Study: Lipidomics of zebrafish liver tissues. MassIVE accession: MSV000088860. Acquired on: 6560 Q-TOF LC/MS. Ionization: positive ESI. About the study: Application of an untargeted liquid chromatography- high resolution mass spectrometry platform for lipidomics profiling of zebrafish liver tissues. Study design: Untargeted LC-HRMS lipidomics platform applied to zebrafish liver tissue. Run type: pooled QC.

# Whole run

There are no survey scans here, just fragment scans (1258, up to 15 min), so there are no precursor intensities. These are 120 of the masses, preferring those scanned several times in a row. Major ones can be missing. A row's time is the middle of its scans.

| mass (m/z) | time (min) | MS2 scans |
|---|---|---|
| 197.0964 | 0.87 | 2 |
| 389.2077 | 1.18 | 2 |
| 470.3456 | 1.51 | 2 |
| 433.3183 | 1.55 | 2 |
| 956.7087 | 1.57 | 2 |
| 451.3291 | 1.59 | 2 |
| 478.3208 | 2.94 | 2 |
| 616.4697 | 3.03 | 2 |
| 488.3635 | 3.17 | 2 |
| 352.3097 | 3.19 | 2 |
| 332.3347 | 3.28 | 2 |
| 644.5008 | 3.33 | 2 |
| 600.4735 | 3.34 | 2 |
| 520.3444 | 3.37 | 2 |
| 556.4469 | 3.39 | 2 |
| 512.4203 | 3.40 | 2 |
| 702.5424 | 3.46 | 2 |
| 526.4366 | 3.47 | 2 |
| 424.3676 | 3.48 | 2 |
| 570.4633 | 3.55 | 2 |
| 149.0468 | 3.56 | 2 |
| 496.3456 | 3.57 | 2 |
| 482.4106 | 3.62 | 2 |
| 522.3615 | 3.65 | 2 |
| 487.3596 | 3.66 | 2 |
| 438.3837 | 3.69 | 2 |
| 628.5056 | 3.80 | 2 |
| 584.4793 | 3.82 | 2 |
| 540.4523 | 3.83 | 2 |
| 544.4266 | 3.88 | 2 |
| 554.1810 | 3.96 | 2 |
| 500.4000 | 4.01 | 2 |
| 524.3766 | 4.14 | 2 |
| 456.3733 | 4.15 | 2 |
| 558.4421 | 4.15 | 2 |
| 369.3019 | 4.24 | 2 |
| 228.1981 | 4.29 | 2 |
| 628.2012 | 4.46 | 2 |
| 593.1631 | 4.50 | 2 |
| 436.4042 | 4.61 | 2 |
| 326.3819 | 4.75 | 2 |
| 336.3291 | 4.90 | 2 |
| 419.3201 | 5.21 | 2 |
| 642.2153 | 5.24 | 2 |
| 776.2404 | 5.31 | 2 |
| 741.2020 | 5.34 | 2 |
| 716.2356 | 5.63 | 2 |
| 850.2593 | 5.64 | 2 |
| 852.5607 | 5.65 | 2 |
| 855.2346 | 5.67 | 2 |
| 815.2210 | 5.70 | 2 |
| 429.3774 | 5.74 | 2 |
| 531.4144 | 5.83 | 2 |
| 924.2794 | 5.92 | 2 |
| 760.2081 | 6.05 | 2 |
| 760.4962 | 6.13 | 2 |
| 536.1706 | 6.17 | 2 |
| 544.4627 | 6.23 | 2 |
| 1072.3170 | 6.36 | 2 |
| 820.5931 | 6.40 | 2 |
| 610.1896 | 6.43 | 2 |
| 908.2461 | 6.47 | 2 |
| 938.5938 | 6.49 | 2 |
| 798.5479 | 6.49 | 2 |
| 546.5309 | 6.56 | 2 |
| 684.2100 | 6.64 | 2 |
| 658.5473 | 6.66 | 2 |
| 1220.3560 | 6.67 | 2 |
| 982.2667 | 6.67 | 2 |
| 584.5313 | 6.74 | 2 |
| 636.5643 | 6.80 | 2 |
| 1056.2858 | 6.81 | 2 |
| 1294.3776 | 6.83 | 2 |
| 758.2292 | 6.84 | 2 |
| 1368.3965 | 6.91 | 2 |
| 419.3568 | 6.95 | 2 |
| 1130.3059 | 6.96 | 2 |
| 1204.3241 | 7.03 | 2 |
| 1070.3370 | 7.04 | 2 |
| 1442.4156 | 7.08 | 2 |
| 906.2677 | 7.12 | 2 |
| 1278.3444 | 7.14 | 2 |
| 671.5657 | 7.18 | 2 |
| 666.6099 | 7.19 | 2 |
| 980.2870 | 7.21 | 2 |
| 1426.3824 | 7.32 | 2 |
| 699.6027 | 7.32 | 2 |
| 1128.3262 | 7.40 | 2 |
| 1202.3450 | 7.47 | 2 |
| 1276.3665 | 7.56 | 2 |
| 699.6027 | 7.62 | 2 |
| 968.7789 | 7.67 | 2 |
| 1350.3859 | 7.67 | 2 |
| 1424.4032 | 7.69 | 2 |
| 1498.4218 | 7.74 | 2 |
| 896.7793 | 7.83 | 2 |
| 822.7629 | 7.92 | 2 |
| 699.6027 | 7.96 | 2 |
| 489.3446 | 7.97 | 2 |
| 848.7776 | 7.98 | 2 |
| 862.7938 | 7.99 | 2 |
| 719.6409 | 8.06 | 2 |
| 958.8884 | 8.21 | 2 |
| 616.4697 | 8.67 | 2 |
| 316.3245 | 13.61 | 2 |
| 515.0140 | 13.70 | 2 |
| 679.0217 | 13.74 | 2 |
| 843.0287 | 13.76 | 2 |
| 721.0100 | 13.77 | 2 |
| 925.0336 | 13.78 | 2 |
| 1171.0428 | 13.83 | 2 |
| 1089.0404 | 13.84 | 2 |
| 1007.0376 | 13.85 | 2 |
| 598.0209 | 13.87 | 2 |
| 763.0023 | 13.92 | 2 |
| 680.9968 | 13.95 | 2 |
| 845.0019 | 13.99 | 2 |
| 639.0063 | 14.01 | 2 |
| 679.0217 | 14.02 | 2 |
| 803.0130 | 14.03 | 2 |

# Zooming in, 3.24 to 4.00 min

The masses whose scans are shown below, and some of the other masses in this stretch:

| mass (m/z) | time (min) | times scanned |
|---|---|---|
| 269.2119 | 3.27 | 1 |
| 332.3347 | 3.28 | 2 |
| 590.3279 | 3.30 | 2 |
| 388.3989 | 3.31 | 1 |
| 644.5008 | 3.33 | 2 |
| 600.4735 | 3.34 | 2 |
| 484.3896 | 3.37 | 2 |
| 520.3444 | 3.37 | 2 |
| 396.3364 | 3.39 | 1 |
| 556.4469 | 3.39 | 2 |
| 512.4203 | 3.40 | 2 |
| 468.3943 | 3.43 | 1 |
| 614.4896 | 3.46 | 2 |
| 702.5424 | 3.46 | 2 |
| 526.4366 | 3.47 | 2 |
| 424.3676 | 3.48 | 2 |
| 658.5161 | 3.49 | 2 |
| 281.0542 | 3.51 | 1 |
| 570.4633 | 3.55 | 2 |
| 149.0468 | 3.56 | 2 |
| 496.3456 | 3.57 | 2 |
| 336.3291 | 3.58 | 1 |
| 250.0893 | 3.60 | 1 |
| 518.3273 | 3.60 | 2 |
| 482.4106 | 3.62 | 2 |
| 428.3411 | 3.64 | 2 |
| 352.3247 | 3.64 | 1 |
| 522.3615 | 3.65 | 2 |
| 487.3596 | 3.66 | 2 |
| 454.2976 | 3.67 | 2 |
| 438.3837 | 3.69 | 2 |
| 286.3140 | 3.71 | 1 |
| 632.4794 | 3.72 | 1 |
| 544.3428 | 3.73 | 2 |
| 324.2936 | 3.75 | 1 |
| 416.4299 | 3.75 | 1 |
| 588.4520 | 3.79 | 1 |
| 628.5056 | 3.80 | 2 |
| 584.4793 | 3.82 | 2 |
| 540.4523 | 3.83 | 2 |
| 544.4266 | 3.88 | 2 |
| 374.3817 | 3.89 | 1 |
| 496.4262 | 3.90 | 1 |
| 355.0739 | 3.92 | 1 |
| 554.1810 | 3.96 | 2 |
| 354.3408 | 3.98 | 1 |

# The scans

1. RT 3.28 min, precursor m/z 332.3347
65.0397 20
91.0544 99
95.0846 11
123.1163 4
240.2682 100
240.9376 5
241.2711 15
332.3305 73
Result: Benzyl-dimethyl-tetradecylammonium, CCCCCCCCCCCCCC[N+](C)(C)Cc1ccccc1 or a close isomer (C23H42N, [M]+). Estimated probability 0.95. Class: Benzene and substituted derivatives.

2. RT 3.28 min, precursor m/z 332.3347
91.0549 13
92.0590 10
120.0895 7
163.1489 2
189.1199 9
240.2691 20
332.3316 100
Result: Benzyl-dimethyl-tetradecylammonium, CCCCCCCCCCCCCC[N+](C)(C)Cc1ccccc1 or a close isomer (C23H42N, [M]+). Estimated probability 0.91. Class: Benzene and substituted derivatives.

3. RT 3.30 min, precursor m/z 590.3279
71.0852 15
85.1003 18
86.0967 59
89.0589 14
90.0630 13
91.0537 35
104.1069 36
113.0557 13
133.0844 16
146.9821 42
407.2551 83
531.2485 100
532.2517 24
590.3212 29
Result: Neutral losses: C3H9N to 531.2485. A weak lead: LPC 22:6, C30H50NO7P, [M+Na]+. Estimated probability 0.62.

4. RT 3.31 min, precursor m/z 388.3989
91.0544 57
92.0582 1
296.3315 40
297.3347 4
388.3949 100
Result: N-Benzyldimethylstearyl ammonium, CCCCCCCCCCCCCCCCCC[N+](C)(C)Cc1ccccc1 or a close isomer (C27H50N, [M]+). Estimated probability 0.96. Class: Benzene and substituted derivatives.

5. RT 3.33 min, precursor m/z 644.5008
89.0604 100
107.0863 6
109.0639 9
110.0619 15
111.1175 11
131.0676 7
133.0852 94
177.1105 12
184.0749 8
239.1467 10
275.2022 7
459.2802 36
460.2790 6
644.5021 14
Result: Ion C32H70NO11+, likely [M+NH4]+ of C32H66O11; structure open. Estimated probability 0.87. Class: Organooxygen compounds.
Possible structures for C32H66O11 [M+NH4]+ (probability): 0.24 CCCCCCCCCCCCOCCOCCOCCOCCOCCOCCOCCOCCOCCOCCO | 0.06 CC(C)CC(C)CC(CC(C)C)OCCOCCOCCOCCOCCOCCOCCOCCOCCOCCO | 0.04 CCCCCCCCCCC(C)OCCOCCOCCOCCOCCOCCOCCOCCOCCOCCO (in silico) | 0.66 none of these

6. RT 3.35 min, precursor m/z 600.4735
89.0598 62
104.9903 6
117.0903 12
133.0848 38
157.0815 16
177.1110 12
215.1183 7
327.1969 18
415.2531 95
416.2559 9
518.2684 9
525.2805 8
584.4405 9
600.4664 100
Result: Polidocanol, CCCCCCCCCCCCOCCOCCOCCOCCOCCOCCOCCOCCOCCO or a close isomer (C30H62O10, [M+NH4]+). Estimated probability 0.90. Class: Organooxygen compounds.
Possible structures for C30H62O10 [M+NH4]+ (probability): 0.40 Polidocanol, CCCCCCCCCCCCOCCOCCOCCOCCOCCOCCOCCOCCOCCO | 0.60 none of these

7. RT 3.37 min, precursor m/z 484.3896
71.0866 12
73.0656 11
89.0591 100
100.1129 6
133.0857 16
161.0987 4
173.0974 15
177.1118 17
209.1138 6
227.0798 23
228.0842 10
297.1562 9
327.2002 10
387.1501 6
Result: Ion C24H54NO8+, likely [M+NH4]+ of C24H50O8; structure open. Estimated probability 0.91. Class: Organooxygen compounds.

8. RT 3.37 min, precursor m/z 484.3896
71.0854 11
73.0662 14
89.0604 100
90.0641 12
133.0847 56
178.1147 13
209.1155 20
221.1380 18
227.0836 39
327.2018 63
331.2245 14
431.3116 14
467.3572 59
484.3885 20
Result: Neutral losses: NH3 to 467.3572. [M+NH4]+ of C24H50O8; a weak lead is CCCCCCCCCCOCCOCCOCCOCCOCCOCCOCCO or something close to it. Estimated probability 0.51. Class: Organooxygen compounds.
Possible structures for C24H50O8 [M+NH4]+ (probability): 0.28 CCCCCCCCCCOCCOCCOCCOCCOCCOCCOCCO | 0.06 CCCCCC(CCC)COCCOCCOCCOCCOCCOCCOCCO | 0.03 CC(C)CCCCCCCOCCOCCOCCOCCOCCOCCOCCO | 0.63 none of these

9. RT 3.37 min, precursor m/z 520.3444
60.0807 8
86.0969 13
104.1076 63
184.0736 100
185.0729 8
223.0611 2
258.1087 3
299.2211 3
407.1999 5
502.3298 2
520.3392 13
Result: lysophosphatidylcholine; LPC 18:2; C26H50NO7P; [M+H]+.

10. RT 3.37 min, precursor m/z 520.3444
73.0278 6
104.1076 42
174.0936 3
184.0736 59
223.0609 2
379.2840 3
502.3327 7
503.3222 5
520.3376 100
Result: LPC 18:2, C26H50NO7P, [M+H]+; lysophosphatidylcholine by its class-specific fragments. Double-bond position and branching are not determined.

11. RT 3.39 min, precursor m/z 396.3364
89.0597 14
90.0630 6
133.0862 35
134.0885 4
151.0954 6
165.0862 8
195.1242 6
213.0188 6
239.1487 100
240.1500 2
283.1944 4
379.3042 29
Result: [M+NH4]+ of C20H42O6; a weak lead is 2-[2-[2-[2-(2-decoxyethoxy)ethoxy]ethoxy]ethoxy]ethanol, CCCCCCCCCCOCCOCCOCCOCCOCCO or something close to it. Estimated probability 0.52. Class: Organooxygen compounds.
Possible structures for C20H42O6 [M+NH4]+ (probability): 0.33 2-[2-[2-[2-(2-decoxyethoxy)ethoxy]ethoxy]ethoxy]ethanol, CCCCCCCCCCOCCOCCOCCOCCOCCO | 0.06 CCCCC(C)CCCCOCCOCCOCCOCCOCCO | 0.04 CCCCCC(CCC)COCCOCCOCCOCCOCCO | 0.57 none of these

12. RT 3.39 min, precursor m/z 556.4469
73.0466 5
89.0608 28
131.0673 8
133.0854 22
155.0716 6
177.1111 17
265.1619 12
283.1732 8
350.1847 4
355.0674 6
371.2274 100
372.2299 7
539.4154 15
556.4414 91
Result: Neutral losses: NH3 to 539.4154. [M+NH4]+ of C28H58O9; probably Octaethylene glycol monododecyl ether, CCCCCCCCCCCCOCCOCCOCCOCCOCCOCCOCCOCCO or a near isomer. Estimated probability 0.70. Class: Organooxygen compounds. This scan alone may not settle the call.

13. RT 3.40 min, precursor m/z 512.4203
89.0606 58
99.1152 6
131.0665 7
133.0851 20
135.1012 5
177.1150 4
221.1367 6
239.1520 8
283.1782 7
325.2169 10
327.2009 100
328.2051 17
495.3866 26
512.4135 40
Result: Ion C26H58NO8+, likely [M+NH4]+ of C26H54O8; structure open. Estimated probability 0.94. Class: Organooxygen compounds.
Possible structures for C26H54O8 [M+NH4]+ (probability): 0.14 Dodecylheptaglycol, CCCCCCCCCCCCOCCOCCOCCOCCOCCOCCOCCO | 0.07 CCCCCCCCCCC(C)OCCOCCOCCOCCOCCOCCOCCO (in silico) | 0.06 CCCCCCCC(CCCC)OCCOCCOCCOCCOCCOCCOCCO | 0.73 none of these

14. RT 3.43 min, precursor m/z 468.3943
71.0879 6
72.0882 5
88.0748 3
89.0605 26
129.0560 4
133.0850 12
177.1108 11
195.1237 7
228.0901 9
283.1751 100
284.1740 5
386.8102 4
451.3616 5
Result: [M+NH4]+ of C24H50O7; a weak lead is Hexaethylene glycol monododecyl ether, CCCCCCCCCCCCOCCOCCOCCOCCOCCOCCO or something close to it. Estimated probability 0.50. Class: Organooxygen compounds.
Possible structures for C24H50O7 [M+NH4]+ (probability): 0.26 Hexaethylene glycol monododecyl ether, CCCCCCCCCCCCOCCOCCOCCOCCOCCOCCO | 0.04 CCCCCCCCCCC(C)OCCOCCOCCOCCOCCOCCO (in silico) | 0.03 CCCCCCCC(CCCC)OCCOCCOCCOCCOCCOCCO | 0.67 none of these

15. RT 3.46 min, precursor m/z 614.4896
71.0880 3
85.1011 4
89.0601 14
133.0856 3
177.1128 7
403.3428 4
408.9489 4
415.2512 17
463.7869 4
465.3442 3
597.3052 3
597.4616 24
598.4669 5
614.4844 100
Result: Ion formula probably C31H68NO10+. This scan alone may not settle the call.

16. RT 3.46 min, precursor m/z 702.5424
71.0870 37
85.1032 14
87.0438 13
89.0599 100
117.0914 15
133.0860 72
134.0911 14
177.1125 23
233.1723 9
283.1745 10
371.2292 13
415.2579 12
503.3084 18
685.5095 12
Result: Neutral losses: NH3 to 685.5095. Ion formula probably C35H76NO12+. Estimated probability 0.58.
Possible structures for C35H72O12 [M+NH4]+ (probability): 0.41 CCCCCCCCCCCCCOCCOCCOCCOCCOCCOCCOCCOCCOCCOCCOCCO | 0.59 none of these

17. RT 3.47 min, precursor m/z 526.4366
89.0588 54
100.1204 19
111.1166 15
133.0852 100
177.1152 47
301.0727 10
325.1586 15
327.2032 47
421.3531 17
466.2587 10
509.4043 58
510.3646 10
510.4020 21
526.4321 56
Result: Neutral losses: NH3 to 509.4043. The ion is C27H60NO8+. This scan alone may not settle the call. Estimated probability 0.95.

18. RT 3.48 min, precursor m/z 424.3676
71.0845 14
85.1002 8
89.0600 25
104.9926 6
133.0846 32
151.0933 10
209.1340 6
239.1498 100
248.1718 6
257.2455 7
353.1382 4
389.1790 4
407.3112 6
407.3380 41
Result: Neutral losses: NH3 to 407.3380. [M+NH4]+ of C22H46O6; probably Laureth-5, CCCCCCCCCCCCOCCOCCOCCOCCOCCO or a near isomer. Estimated probability 0.76. Class: Organooxygen compounds.

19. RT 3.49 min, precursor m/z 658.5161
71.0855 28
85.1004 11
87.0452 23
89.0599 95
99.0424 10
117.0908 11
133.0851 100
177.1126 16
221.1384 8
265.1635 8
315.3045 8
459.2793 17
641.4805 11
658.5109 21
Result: Neutral losses: NH3 to 641.4805. Ion C33H72NO11+, likely [M+NH4]+ of C33H68O11; structure open. Estimated probability 0.74. Class: Organooxygen compounds.
Possible structures for C33H68O11 [M+NH4]+ (probability): 0.11 C13-Alcohol-10-ethoxylate, CCCCCCCCCCCCCOCCOCCOCCOCCOCCOCCOCCOCCOCCOCCO | 0.11 CCCCCCCCCCCC(C)OCCOCCOCCOCCOCCOCCOCCOCCOCCOCCO | 0.05 CC(C)CCCCCCCCCCOCCOCCOCCOCCOCCOCCOCCOCCOCCOCCO | 0.73 none of these

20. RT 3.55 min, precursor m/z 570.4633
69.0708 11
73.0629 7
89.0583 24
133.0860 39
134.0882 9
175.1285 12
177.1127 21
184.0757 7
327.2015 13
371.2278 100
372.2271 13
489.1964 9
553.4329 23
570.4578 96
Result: Ion C29H64NO9+, likely [M+NH4]+ of C29H60O9; structure open. Estimated probability 0.91.
Possible structures for C29H60O9 [M+NH4]+ (probability): 0.23 CCCCCCCCCCCC(C)OCCOCCOCCOCCOCCOCCOCCOCCO | 0.06 CCCCCCCCCCCCCOCCOCCOCCOCCOCCOCCOCCOCCO | 0.03 CCCCCCC(CCCCCC)OCCOCCOCCOCCOCCOCCOCCOCCO (in silico) | 0.68 none of these

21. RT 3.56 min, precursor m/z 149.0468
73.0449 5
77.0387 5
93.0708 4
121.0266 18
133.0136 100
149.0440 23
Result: Candidate ion formulas, none certain: C6H5N4O+ 0.88; C6H13S2+ 0.12. Top candidate: [M+H]+ of C6H4N4O.

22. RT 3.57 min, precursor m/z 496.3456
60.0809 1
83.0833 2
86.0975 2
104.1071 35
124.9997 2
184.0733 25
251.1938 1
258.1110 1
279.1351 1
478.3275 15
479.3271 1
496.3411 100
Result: Lipid: LPC 16:0 (C24H50NO7P, [M+H]+).

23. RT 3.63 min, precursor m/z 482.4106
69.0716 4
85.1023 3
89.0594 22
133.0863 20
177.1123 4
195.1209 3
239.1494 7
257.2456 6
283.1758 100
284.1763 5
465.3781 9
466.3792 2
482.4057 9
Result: Ion C25H56NO7+, likely [M+NH4]+ of C25H52O7; structure open. Estimated probability 0.93. Class: Organooxygen compounds.
Possible structures for C25H52O7 [M+NH4]+ (probability): 0.20 CCCCCCCCCCCCCOCCOCCOCCOCCOCCOCCO | 0.10 CCCCCCCCCCCC(C)OCCOCCOCCOCCOCCOCCO (in silico) | 0.70 none of these

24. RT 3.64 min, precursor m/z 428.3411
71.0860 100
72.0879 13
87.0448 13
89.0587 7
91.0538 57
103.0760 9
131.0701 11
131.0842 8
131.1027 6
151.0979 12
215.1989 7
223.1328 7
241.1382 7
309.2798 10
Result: Formula only (level 4): ion C24H46NO5+; adduct uncertain.

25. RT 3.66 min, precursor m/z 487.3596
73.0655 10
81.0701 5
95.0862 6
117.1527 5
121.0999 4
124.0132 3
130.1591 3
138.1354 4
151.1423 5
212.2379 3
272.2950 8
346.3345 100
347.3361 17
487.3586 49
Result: Neutral losses: C2H8NO4P to 346.3345. Small ions: 95.0862 C7H11+, 81.0701 C6H9+, 73.0655 C4H9O+.

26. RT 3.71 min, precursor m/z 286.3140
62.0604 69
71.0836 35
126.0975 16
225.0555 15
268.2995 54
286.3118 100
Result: Neutral losses: H2O to 268.2995. Ion C18H40NO+, likely [M+H]+ of C18H39NO; structure open. Estimated probability 0.74.

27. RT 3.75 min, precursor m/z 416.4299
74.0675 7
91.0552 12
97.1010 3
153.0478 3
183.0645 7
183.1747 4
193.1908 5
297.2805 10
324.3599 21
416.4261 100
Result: Ion formula probably C29H54N+.

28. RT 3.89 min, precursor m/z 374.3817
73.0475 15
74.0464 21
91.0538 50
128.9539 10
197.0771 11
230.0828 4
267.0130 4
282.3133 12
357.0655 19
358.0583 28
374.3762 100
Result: The ion is C26H48N+.

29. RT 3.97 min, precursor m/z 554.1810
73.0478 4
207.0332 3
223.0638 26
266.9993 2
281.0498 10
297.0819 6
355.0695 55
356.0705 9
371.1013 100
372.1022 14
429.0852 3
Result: Reads as siloxane background ion. Estimated probability 0.95.

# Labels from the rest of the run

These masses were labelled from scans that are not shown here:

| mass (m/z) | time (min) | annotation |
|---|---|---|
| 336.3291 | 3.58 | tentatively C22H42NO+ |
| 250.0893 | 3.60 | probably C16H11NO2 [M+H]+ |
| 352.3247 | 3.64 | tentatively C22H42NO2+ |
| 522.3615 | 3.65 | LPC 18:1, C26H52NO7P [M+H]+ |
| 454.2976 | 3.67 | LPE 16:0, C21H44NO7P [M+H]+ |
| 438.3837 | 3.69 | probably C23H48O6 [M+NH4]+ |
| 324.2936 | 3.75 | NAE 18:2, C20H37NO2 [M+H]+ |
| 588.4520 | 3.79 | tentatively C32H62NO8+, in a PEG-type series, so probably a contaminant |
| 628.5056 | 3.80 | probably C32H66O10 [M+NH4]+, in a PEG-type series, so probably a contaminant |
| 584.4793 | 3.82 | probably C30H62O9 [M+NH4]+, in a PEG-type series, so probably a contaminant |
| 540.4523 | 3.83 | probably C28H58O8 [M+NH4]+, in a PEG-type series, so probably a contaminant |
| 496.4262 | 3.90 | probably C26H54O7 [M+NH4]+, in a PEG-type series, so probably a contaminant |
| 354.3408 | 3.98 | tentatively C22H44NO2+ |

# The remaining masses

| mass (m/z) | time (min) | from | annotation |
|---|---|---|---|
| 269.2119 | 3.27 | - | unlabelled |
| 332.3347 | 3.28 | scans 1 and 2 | Benzyl-dimethyl-tetradecylammonium or an isomer, C23H42N [M]+, usually a lab contaminant |
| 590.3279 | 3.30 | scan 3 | tentatively LPC 22:6, C30H50NO7P [M+Na]+ |
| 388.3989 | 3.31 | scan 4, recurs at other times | N-Benzyldimethylstearyl ammonium or an isomer, C27H50N [M]+, usually a lab contaminant (perhaps background, or a peak's tail) |
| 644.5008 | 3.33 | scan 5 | probably C32H66O11 [M+NH4]+, in a PEG-type series, so probably a contaminant |
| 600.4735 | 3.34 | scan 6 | Polidocanol or an isomer, C30H62O10 [M+NH4]+, usually a lab contaminant |
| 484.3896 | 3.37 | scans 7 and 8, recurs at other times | tentatively CCCCCCCCCCOCCOCCOCCOCCOCCOCCOCCO or an isomer, C24H50O8 [M+NH4]+, usually a lab contaminant (perhaps background, or a peak's tail) |
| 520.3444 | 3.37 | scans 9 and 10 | LPC 18:2, C26H50NO7P [M+H]+ |
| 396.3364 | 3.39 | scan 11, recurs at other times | tentatively 2-[2-[2-[2-(2-decoxyethoxy)ethoxy]ethoxy]ethoxy]ethanol or an isomer, C20H42O6 [M+NH4]+, usually a lab contaminant (perhaps background, or a peak's tail) |
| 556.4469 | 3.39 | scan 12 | likely Octaethylene glycol monododecyl ether or an isomer, C28H58O9 [M+NH4]+, usually a lab contaminant |
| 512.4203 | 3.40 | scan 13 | probably C26H54O8 [M+NH4]+, in a PEG-type series, so probably a contaminant |
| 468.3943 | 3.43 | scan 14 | tentatively Hexaethylene glycol monododecyl ether or an isomer, C24H50O7 [M+NH4]+, usually a lab contaminant |
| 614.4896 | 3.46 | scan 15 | tentatively C31H68NO10+ |
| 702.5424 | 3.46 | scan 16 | tentatively C35H76NO12+ |
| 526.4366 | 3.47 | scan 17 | probably C27H60NO8+ |
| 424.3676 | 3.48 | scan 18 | likely Laureth-5 or an isomer, C22H46O6 [M+NH4]+, usually a lab contaminant |
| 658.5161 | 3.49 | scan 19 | probably C33H68O11 [M+NH4]+ |
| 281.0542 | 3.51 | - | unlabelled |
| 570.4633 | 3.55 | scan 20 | probably C29H60O9 [M+NH4]+ |
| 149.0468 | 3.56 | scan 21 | unlabelled |
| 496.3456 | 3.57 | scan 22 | LPC 16:0, C24H50NO7P [M+H]+ |
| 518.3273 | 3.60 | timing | probably [M+Na]+ of the molecule that gives 496.3456 (LPC 16:0) |
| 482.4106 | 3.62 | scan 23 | probably C25H52O7 [M+NH4]+ |
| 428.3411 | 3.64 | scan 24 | C24H46NO5+ |
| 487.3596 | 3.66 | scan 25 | unlabelled |
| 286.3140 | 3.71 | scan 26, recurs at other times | probably C18H39NO [M+H]+ (perhaps background, or a peak's tail) |
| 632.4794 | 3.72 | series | likely an ethoxylated polymer, in a series with steps of C2H4O |
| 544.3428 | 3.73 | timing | probably [M+Na]+ of the molecule that gives 522.3615 (LPC 18:1) |
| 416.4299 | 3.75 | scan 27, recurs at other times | tentatively C29H54N+ (perhaps background, or a peak's tail) |
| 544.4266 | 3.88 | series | likely an ethoxylated polymer, in a series with steps of C2H4O |
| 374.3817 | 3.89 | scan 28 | probably C26H48N+ |
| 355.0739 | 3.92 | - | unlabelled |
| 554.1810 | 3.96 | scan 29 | probably a siloxane background ion |

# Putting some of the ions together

- At 3.57 min, 2 masses probably come from one molecule, LPC 16:0 (C24H50NO7P): 496.3456 [M+H]+ and 518.3273 [M+Na]+.
- At 3.65 min, 2 masses probably come from one molecule, LPC 18:1 (C26H52NO7P): 522.3615 [M+H]+ and 544.3428 [M+Na]+.